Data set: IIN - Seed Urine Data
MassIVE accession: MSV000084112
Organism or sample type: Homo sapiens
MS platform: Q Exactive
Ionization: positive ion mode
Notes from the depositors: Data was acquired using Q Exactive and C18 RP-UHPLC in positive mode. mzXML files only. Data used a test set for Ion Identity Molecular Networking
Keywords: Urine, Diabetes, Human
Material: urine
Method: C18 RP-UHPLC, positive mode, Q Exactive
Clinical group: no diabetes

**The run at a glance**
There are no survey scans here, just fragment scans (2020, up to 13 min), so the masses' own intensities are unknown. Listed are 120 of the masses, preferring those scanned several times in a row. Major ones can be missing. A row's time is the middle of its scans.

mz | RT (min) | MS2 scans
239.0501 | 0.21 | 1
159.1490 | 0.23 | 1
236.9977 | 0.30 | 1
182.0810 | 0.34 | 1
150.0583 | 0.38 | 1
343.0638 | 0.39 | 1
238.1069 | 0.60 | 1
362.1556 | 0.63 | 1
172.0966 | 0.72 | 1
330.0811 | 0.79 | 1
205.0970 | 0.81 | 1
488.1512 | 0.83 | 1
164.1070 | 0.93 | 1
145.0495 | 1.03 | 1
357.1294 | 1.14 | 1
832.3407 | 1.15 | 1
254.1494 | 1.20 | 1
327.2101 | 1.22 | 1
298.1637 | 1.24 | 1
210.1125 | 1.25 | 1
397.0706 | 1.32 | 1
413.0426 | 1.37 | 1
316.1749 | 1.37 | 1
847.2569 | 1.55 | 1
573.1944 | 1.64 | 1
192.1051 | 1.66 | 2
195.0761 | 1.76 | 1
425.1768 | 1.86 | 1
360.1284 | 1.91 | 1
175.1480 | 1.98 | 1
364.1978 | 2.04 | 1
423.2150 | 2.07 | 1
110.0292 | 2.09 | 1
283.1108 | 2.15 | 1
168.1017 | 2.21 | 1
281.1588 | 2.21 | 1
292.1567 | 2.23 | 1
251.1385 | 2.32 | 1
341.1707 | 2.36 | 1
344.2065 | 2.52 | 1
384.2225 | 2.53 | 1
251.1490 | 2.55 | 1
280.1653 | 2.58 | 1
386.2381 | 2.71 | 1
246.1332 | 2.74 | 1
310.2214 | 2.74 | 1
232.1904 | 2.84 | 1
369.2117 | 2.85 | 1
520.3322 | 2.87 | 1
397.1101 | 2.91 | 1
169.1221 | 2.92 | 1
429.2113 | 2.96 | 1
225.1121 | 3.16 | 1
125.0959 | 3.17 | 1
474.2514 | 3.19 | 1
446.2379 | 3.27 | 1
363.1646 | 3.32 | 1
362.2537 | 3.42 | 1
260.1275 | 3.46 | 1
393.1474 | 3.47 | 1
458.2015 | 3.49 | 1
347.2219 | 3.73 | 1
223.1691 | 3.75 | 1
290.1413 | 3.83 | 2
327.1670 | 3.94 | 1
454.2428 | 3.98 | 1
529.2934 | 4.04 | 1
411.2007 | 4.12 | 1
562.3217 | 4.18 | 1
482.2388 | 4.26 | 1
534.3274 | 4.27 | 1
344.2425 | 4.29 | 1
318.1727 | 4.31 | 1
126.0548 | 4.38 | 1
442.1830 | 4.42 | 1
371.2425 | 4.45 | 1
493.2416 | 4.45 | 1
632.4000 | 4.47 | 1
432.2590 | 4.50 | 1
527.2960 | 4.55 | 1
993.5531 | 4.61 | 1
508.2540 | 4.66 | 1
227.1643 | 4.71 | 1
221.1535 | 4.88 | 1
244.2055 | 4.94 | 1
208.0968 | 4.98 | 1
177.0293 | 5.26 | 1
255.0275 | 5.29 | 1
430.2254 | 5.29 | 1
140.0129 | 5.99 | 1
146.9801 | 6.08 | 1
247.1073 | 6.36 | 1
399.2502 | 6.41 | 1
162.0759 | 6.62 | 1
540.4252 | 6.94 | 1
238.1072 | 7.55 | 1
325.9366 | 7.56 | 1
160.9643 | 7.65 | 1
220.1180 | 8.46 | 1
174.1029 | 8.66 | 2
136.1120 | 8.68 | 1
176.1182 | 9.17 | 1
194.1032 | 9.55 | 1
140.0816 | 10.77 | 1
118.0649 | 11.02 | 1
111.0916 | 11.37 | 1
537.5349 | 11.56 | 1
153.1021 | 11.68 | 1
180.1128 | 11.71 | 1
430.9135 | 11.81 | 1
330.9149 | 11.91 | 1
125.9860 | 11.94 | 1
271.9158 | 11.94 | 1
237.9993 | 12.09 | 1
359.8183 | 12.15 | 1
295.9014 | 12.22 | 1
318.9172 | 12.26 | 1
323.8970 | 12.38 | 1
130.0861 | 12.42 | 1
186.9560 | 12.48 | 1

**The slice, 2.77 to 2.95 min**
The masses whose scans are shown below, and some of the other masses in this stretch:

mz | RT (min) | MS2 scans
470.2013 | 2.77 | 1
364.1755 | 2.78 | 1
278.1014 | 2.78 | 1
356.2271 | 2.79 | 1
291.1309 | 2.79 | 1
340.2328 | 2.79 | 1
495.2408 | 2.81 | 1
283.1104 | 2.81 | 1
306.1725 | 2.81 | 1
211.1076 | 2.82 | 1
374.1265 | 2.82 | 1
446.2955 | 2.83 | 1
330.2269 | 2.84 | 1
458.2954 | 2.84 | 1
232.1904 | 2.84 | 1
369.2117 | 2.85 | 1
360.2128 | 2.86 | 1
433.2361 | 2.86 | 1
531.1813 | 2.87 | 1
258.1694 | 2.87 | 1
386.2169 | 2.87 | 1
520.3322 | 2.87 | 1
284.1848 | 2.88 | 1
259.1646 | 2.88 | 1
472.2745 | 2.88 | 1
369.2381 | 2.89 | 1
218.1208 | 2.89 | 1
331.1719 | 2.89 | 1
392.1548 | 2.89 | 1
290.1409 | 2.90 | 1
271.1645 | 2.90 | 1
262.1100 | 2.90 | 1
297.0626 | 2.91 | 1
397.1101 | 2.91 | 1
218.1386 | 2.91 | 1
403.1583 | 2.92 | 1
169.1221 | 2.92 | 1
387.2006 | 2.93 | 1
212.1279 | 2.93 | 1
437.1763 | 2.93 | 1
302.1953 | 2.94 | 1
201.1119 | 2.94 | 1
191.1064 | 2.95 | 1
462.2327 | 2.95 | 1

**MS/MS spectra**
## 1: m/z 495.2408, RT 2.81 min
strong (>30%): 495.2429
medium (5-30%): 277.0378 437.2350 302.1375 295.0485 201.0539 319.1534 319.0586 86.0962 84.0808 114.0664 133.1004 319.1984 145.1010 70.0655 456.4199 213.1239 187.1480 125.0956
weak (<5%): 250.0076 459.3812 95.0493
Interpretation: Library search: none. Formula: undetermined. Low-mass fragments fit 145.1010 C11H13+, 133.1004 C10H13+, 95.0493 C6H7O+, 86.0962 C5H12N+, 84.0808 C5H10N+, 70.0655 C4H8N+.

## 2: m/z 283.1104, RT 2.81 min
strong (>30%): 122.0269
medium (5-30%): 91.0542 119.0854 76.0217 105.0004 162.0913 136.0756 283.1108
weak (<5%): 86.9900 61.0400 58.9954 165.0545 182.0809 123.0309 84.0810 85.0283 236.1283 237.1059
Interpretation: Likely formula C13H18N2O3S ([M+H]+, ion C13H19N2O3S+).
Candidates for C13H18N2O3S [M+H]+, with the chance of each:
  11% CC(Cc1ccccc1)NC(=O)NC(CS)C(=O)O (in silico)
  89% other
Peak formulas, by exact mass:
  m/z 76.0217 C2H6NS+
  m/z 91.0542 C7H7+
  m/z 105.0004 C3H5O2S+
  m/z 119.0854 C9H11+
  m/z 122.0269 C3H8NO2S+
  m/z 136.0756 C8H10NO+
  m/z 162.0913 C10H12NO+
  m/z 283.1108 precursor

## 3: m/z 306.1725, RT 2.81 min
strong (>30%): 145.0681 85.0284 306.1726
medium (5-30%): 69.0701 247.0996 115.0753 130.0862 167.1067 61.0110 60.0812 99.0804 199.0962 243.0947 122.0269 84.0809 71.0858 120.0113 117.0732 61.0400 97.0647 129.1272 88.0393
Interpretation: Likely formula C14H27NO4S ([M+H]+, ion C14H28NO4S+).
Candidates for C14H27NO4S [M+H]+, with the chance of each:
  21% CSCCCCCC(=O)OC(CC(=O)[O-])C[N+](C)(C)C (in silico)
  79% other
Peak formulas, by exact mass:
  m/z 60.0812 C3H10N+
  m/z 61.0110 C2H5S+
  m/z 69.0701 C5H9+
  m/z 71.0858 C5H11+
  m/z 84.0809 C5H10N+
  m/z 85.0284 C4H5O2+
  m/z 88.0393 C3H6NO2+
  m/z 97.0647 C6H9O+
  m/z 99.0804 C6H11O+
  m/z 115.0753 C6H11O2+
  m/z 117.0732 C6H13S+
  m/z 120.0113 C3H6NO2S+
  m/z 122.0269 C3H8NO2S+
  m/z 129.1272 C8H17O+
  m/z 130.0862 C6H12NO2+
  m/z 145.0681 C7H13OS+
  m/z 167.1067 C10H15O2+
  m/z 199.0962 C10H15O4+
  m/z 247.0996 C11H19O4S+ (loss of C3H9N)
  m/z 306.1726 precursor

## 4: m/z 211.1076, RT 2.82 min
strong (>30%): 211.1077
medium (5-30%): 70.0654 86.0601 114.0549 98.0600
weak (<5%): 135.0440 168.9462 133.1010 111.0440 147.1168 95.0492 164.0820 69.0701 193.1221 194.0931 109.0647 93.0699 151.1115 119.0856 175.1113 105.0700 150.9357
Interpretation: Tentatively Cyclic-Pro-hyp, O=C1C2CC(O)CN2C(=O)C2CCCN12 or a related isomer (C10H14N2O3, [M+H]+).
Peak formulas, by exact mass:
  m/z 69.0701 C5H9+
  m/z 70.0654 C4H8N+
  m/z 86.0601 C4H8NO+
  m/z 93.0699 C7H9+
  m/z 95.0492 C6H7O+
  m/z 98.0600 C5H8NO+
  m/z 105.0700 C8H9+
  m/z 109.0647 C7H9O+
  m/z 111.0440 C6H7O2+
  m/z 114.0549 C5H8NO2+ (loss of C5H7NO)
  m/z 119.0856 C9H11+ (loss of CH4N2O3)
  m/z 135.0440 C8H7O2+ (loss of C2H8N2O)
  m/z 211.1077 precursor

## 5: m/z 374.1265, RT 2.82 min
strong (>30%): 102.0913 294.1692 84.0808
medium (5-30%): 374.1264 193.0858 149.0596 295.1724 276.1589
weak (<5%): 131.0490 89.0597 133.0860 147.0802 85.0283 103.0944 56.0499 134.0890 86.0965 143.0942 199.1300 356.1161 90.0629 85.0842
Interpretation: Likely formula C16H23NO7S ([M+H]+, ion C16H24NO7S+).
Candidates for C16H23NO7S [M+H]+, with the chance of each:
  46% O=C(CCCCc1ccc(O)c(OS(=O)(=O)O)c1)N1CCC(O)CC1
  3% O=C(CCCCc1ccc(O)c(OS(=O)(=O)O)c1)N1CCCC(O)C1 (in silico)
  51% other
Peak formulas, by exact mass:
  m/z 84.0808 C5H10N+
  m/z 102.0913 C5H12NO+
  m/z 131.0490 C9H7O+
  m/z 149.0596 C9H9O2+
  m/z 193.0858 C11H13O3+
  m/z 276.1589 C16H22NO3+ (loss of H2O4S)
  m/z 294.1692 C16H24NO4+ (loss of SO3)
  m/z 374.1264 precursor

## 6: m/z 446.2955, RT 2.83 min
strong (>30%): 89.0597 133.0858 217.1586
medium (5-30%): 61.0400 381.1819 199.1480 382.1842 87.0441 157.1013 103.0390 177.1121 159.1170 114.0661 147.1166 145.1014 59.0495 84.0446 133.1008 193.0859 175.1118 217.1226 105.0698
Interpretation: Tentative composition C19H44NO10+.
Candidates for C19H40O10 [M+NH4]+, with the chance of each:
  13% nonaethylene glycol monomethyl ether, COCCOCCOCCOCCOCCOCCOCCOCCOCCO
  8% OCCOCCOCCOCCCOCCOCCOCCOCCOCCO (in silico)
  3% OCCOCCOCCCOCCOCCOCCOCCOCCOCCO (in silico)
  76% other
Peak formulas, by exact mass:
  m/z 59.0495 C3H7O+
  m/z 87.0441 C4H7O2+
  m/z 89.0597 C4H9O2+
  m/z 103.0390 C4H7O3+
  m/z 105.0698 C8H9+
  m/z 133.0858 C6H13O3+
  m/z 133.1008 C10H13+
  m/z 145.1014 C11H13+
  m/z 147.1166 C11H15+
  m/z 157.1013 C12H13+
  m/z 159.1170 C12H15+
  m/z 175.1118 C12H15O+
  m/z 177.1121 C8H17O4+
  m/z 193.0859 C11H13O3+
  m/z 199.1480 C15H19+
  m/z 217.1226 C14H17O2+
  m/z 217.1586 C15H21O+

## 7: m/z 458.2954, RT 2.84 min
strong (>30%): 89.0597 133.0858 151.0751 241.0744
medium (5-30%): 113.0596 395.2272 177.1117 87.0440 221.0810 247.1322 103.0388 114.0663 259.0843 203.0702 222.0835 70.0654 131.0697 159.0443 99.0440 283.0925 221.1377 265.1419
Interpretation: Tentative composition C20H44NO10+.
Peak formulas, by exact mass:
  m/z 87.0440 C4H7O2+
  m/z 89.0597 C4H9O2+
  m/z 99.0440 C5H7O2+
  m/z 103.0388 C4H7O3+
  m/z 113.0596 C6H9O2+
  m/z 131.0697 C6H11O3+
  m/z 133.0858 C6H13O3+
  m/z 151.0751 C9H11O2+
  m/z 159.0443 C10H7O2+
  m/z 177.1117 C8H17O4+
  m/z 203.0702 C12H11O3+
  m/z 221.0810 C12H13O4+
  m/z 221.1377 C10H21O5+
  m/z 247.1322 C15H19O3+
  m/z 395.2272 C18H35O9+

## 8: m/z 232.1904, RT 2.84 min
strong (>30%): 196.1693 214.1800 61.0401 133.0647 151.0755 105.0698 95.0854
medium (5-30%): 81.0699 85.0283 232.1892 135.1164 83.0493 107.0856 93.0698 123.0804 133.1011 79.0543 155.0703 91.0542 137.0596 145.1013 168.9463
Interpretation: Ion formula C12H26NO3+; adduct and structure open.
Peak formulas, by exact mass:
  m/z 79.0543 C6H7+
  m/z 81.0699 C6H9+
  m/z 83.0493 C5H7O+
  m/z 85.0283 C4H5O2+
  m/z 91.0542 C7H7+
  m/z 93.0698 C7H9+
  m/z 95.0854 C7H11+
  m/z 105.0698 C8H9+
  m/z 107.0856 C8H11+
  m/z 123.0804 C8H11O+
  m/z 133.1011 C10H13+
  m/z 135.1164 C10H15+
  m/z 196.1693 C12H22NO+ (loss of 2 H2O)
  m/z 214.1800 C12H24NO2+ (loss of H2O)
  m/z 232.1892 precursor

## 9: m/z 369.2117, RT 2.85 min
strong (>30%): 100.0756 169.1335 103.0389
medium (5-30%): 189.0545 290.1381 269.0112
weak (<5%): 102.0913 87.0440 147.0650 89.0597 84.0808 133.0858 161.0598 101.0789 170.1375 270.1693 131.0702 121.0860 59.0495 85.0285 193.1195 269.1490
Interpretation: Tentative composition C16H33O9+. Another ion of the same compound would help confirm this. Some main peaks are unassigned, so the spectrum may be mixed.

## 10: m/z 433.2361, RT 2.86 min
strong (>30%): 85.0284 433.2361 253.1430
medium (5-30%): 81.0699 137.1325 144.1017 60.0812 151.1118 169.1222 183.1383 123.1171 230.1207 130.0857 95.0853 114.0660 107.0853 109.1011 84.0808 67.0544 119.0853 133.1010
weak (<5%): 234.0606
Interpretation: Likely formula C20H36N2O6S ([M+H]+, ion C20H37N2O6S+). A better scan would help confirm this.
Candidates for C20H36N2O6S [M+H]+, with the chance of each:
  12% CCCCCC=CC(CC(=O)OC(CC(=O)[O-])C[N+](C)(C)C)SCC(N)C(=O)O (in silico)
  3% CCCCCC=CC(CC(=O)OC(CCC(=O)[O-])[N+](C)(C)C)SCC(N)C(=O)O (in silico)
  85% other
Peak formulas, by exact mass:
  m/z 60.0812 C3H10N+
  m/z 67.0544 C5H7+
  m/z 81.0699 C6H9+
  m/z 84.0808 C5H10N+
  m/z 85.0284 C4H5O2+
  m/z 95.0853 C7H11+
  m/z 107.0853 C8H11+
  m/z 109.1011 C8H13+
  m/z 119.0853 C9H11+
  m/z 123.1171 C9H15+
  m/z 130.0857 C6H12NO2+
  m/z 133.1010 C10H13+
  m/z 137.1325 C10H17+
  m/z 144.1017 C7H14NO2+
  m/z 151.1118 C10H15O+
  m/z 169.1222 C10H17O2+
  m/z 183.1383 C11H19O2+
  m/z 230.1207 C11H20NO2S+
  m/z 253.1430 C14H21O4+
  m/z 433.2361 precursor

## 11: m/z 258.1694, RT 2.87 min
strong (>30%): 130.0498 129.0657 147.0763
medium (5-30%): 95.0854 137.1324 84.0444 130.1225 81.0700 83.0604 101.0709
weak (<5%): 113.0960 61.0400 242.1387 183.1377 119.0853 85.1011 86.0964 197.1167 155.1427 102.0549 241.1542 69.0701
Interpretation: Likely formula C13H23NO4 ([M+H]+, ion C13H24NO4+).
Peak formulas, by exact mass:
  m/z 81.0700 C6H9+
  m/z 84.0444 C4H6NO+
  m/z 95.0854 C7H11+
  m/z 130.0498 C5H8NO3+
  m/z 130.1225 C7H16NO+
  m/z 137.1324 C10H17+

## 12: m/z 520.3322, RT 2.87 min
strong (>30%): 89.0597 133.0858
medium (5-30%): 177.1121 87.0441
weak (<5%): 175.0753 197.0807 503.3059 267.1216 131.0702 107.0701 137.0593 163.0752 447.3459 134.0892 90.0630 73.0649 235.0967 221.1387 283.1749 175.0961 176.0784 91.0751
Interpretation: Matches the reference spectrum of undecaethylene glycol. Formula C22H46O12, ion [M+NH4]+, structure O(CCOCCOCCOCCO)CCOCCOCCOCCOCCOCCOCCO.
Peak formulas, by exact mass:
  m/z 73.0649 C4H9O+
  m/z 87.0441 C4H7O2+
  m/z 89.0597 C4H9O2+ from *CCOCCO
  m/z 131.0702 C6H11O3+
  m/z 133.0858 C6H13O3+ from *CCOCCOCCO
  m/z 175.0961 C8H15O4+
  m/z 177.1121 C8H17O4+ from *CCOCCOCCOCCO
  m/z 221.1387 C10H21O5+ from *CCOCCOCCOCCOCCO
  m/z 503.3059 C22H47O12+ (loss of NH3)

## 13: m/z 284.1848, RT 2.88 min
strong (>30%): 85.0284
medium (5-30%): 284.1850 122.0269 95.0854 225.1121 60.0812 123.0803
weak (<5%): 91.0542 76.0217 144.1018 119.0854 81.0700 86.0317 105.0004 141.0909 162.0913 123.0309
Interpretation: CAR 8:2, C15H25NO4, [M+H]+; acylcarnitine by its class-specific fragments. Double-bond position and branching are not determined.
Peak formulas, by exact mass:
  m/z 60.0812 C3H10N+
  m/z 85.0284 C4H5O2+
  m/z 91.0542 C7H7+
  m/z 95.0854 C7H11+
  m/z 123.0803 C8H11O+
  m/z 225.1121 C12H17O4+ (loss of C3H9N)
  m/z 284.1850 precursor

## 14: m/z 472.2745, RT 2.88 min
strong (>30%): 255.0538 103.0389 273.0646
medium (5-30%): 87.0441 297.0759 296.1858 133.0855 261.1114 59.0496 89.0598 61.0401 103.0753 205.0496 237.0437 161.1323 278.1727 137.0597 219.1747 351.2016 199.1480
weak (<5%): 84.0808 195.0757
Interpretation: Tentative composition C20H42NO11+.

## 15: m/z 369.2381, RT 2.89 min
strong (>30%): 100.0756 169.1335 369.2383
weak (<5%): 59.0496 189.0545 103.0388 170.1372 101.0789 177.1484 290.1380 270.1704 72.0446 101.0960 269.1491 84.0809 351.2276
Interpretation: Tentative composition C19H33N2O5+.
Peak formulas, by exact mass:
  m/z 59.0496 C3H7O+
  m/z 100.0756 C5H10NO+
  m/z 169.1335 C9H17N2O+
  m/z 189.0545 C11H9O3+
  m/z 369.2383 precursor

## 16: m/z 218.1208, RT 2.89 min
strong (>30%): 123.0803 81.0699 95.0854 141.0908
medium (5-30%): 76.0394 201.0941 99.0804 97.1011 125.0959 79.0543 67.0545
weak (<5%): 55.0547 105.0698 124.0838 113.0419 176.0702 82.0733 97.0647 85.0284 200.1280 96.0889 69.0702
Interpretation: Tentative composition C10H20NO2S+.
Peak formulas, by exact mass:
  m/z 55.0547 C4H7+
  m/z 67.0545 C5H7+
  m/z 76.0394 C2H6NO2+
  m/z 79.0543 C6H7+
  m/z 81.0699 C6H9+
  m/z 95.0854 C7H11+
  m/z 97.1011 C7H13+
  m/z 99.0804 C6H11O+
  m/z 105.0698 C8H9+
  m/z 123.0803 C8H11O+
  m/z 125.0959 C8H13O+ (loss of C2H7NOS)
  m/z 141.0908 C8H13O2+ (loss of C2H7NS)
  m/z 201.0941 C10H17O2S+ (loss of NH3)

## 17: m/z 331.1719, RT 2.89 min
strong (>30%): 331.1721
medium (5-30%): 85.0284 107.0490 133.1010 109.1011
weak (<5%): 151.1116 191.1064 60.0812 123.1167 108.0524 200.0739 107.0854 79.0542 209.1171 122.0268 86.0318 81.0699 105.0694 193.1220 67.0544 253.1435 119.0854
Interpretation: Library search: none. Formula: undetermined. Low-mass fragments fit 151.1116 C10H15O+, 133.1010 C10H13+, 123.1167 C9H15+, 119.0854 C9H11+, 109.1011 C8H13+, 107.0854 C8H11+, 107.0490 C7H7O+, 105.0694 C8H9+, 85.0284 C4H5O2+, 81.0699 C6H9+, 79.0542 C6H7+, 67.0544 C5H7+, 60.0812 C3H10N+.

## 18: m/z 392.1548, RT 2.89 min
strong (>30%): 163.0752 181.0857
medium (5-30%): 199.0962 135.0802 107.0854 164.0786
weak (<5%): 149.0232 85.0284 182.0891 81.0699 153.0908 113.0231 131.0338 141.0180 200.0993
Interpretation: Likely formula C16H22O10 ([M+NH4]+, ion C16H26NO10+).
Candidates for C16H22O10 [M+NH4]+, with the chance of each:
  13% CC(=CC1C(C(=O)OC2OC(C(=O)O)C(O)C(O)C2O)C1(C)C)C(=O)O
  87% other
Peak formulas, by exact mass:
  m/z 107.0854 C8H11+
  m/z 135.0802 C9H11O+
  m/z 163.0752 C10H11O2+
  m/z 181.0857 C10H13O3+
  m/z 199.0962 C10H15O4+

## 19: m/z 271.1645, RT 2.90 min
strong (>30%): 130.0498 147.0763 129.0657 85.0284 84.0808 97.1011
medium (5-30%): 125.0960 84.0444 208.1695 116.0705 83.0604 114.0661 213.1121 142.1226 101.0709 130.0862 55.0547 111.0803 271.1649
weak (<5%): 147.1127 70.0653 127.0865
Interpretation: Ion formula C13H23N2O4+; adduct and structure open.
Peak formulas, by exact mass:
  m/z 55.0547 C4H7+
  m/z 83.0604 C4H7N2+
  m/z 84.0444 C4H6NO+
  m/z 84.0808 C5H10N+
  m/z 85.0284 C4H5O2+
  m/z 97.1011 C7H13+
  m/z 101.0709 C4H9N2O+
  m/z 111.0803 C7H11O+
  m/z 116.0705 C5H10NO2+
  m/z 125.0960 C8H13O+
  m/z 129.0657 C5H9N2O2+
  m/z 130.0498 C5H8NO3+
  m/z 130.0862 C6H12NO2+
  m/z 142.1226 C8H16NO+
  m/z 147.0763 C5H11N2O3+
  m/z 213.1121 C11H17O4+ (loss of C2H6N2)
  m/z 271.1649 precursor

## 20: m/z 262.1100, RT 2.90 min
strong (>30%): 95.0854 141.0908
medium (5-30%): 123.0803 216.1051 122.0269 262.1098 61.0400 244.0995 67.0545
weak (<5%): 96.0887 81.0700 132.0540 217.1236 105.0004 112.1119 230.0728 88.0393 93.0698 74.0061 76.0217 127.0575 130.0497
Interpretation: Likely formula C11H19NO4S ([M+H]+, ion C11H20NO4S+).
Peak formulas, by exact mass:
  m/z 67.0545 C5H7+
  m/z 81.0700 C6H9+
  m/z 95.0854 C7H11+
  m/z 122.0269 C3H8NO2S+
  m/z 123.0803 C8H11O+
  m/z 141.0908 C8H13O2+
  m/z 216.1051 C10H18NO2S+ (loss of CH2O2)
  m/z 244.0995 C11H18NO3S+ (loss of H2O)
  m/z 262.1098 precursor

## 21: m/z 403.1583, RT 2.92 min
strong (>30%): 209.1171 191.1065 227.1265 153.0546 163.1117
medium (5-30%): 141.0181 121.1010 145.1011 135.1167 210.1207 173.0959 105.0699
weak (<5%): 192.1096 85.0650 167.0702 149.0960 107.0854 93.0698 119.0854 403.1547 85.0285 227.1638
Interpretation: Likely formula C18H26O10 ([M+H]+, ion C18H27O10+).
Peak formulas, by exact mass:
  m/z 85.0650 C5H9O+
  m/z 105.0699 C8H9+
  m/z 121.1010 C9H13+
  m/z 135.1167 C10H15+
  m/z 141.0181 C6H5O4+
  m/z 145.1011 C11H13+
  m/z 153.0546 C8H9O3+
  m/z 163.1117 C11H15O+
  m/z 167.0702 C9H11O3+
  m/z 173.0959 C12H13O+
  m/z 191.1065 C12H15O2+
  m/z 209.1171 C12H17O3+

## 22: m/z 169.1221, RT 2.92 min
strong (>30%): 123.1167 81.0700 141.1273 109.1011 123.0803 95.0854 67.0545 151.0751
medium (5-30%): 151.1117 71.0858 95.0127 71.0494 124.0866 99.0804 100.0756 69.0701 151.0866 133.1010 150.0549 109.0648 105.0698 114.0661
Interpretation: Formula only (level 4): ion C10H17O2+; adduct uncertain.
Peak formulas, by exact mass:
  m/z 67.0545 C5H7+
  m/z 69.0701 C5H9+
  m/z 71.0494 C4H7O+ (loss of C6H10O)
  m/z 71.0858 C5H11+ (loss of C5H6O2)
  m/z 81.0700 C6H9+ (loss of C4H8O2)
  m/z 95.0854 C7H11+ (loss of C3H6O2)
  m/z 99.0804 C6H11O+ (loss of C4H6O)
  m/z 105.0698 C8H9+
  m/z 109.0648 C7H9O+ (loss of C3H8O)
  m/z 109.1011 C8H13+ (loss of C2H4O2)
  m/z 123.0803 C8H11O+ (loss of C2H6O)
  m/z 123.1167 C9H15+ (loss of CH2O2)
  m/z 133.1010 C10H13+ (loss of 2 H2O)
  m/z 141.1273 C9H17O+ (loss of CO)
  m/z 151.1117 C10H15O+ (loss of H2O)

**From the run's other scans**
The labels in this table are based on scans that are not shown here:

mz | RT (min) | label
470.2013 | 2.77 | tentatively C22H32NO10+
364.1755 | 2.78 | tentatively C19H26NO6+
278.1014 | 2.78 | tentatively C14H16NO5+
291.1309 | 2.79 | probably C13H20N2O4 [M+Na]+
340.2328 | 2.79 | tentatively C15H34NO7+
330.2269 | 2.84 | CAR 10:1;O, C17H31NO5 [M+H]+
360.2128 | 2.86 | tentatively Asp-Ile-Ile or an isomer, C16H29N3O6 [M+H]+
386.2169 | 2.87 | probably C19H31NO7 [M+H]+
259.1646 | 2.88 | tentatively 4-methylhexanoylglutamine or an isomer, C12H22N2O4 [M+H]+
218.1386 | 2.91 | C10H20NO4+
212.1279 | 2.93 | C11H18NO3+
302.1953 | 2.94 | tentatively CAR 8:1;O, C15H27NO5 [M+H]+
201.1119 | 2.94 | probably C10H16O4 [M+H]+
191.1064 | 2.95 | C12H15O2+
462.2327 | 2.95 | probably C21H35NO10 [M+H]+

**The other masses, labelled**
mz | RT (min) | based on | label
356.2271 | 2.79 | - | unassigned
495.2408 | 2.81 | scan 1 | unassigned
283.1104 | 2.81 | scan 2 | probably C13H18N2O3S [M+H]+
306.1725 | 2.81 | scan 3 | probably C14H27NO4S [M+H]+
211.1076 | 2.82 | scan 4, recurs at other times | tentatively Cyclic-Pro-hyp or an isomer, C10H14N2O3 [M+H]+ (perhaps background, or a peak's tail)
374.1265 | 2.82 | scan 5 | probably C16H23NO7S [M+H]+
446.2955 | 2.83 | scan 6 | tentatively C19H44NO10+
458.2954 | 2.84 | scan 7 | tentatively C20H44NO10+, in a PEG-type series, so probably a contaminant
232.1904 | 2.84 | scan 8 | C12H26NO3+
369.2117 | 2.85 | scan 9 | tentatively C16H33O9+ (the spectrum may be mixed)
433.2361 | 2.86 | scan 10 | probably C20H36N2O6S [M+H]+
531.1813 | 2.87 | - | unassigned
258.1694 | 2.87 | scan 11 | probably C13H23NO4 [M+H]+
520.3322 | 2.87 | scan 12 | putatively undecaethylene glycol, C22H46O12 [M+NH4]+, usually a lab contaminant
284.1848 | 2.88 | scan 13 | CAR 8:2, C15H25NO4 [M+H]+
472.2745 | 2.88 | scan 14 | tentatively C20H42NO11+
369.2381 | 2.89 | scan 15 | tentatively C19H33N2O5+
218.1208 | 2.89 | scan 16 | tentatively C10H20NO2S+
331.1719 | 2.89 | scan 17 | unassigned
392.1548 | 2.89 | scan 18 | probably C16H22O10 [M+NH4]+
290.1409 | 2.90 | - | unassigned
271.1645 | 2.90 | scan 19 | C13H23N2O4+
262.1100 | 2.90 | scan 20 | probably C11H19NO4S [M+H]+
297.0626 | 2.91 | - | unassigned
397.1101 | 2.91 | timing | probably [M+Na]+ of the molecule that gives 392.1548 (C16H22O10)
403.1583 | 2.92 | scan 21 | probably C18H26O10 [M+H]+
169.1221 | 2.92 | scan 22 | C10H17O2+
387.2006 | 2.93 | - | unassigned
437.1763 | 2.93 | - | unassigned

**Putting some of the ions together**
- At 2.89 min, 2 masses probably come from one molecule, C16H22O10: 392.1548 [M+NH4]+ and 397.1101 [M+Na]+.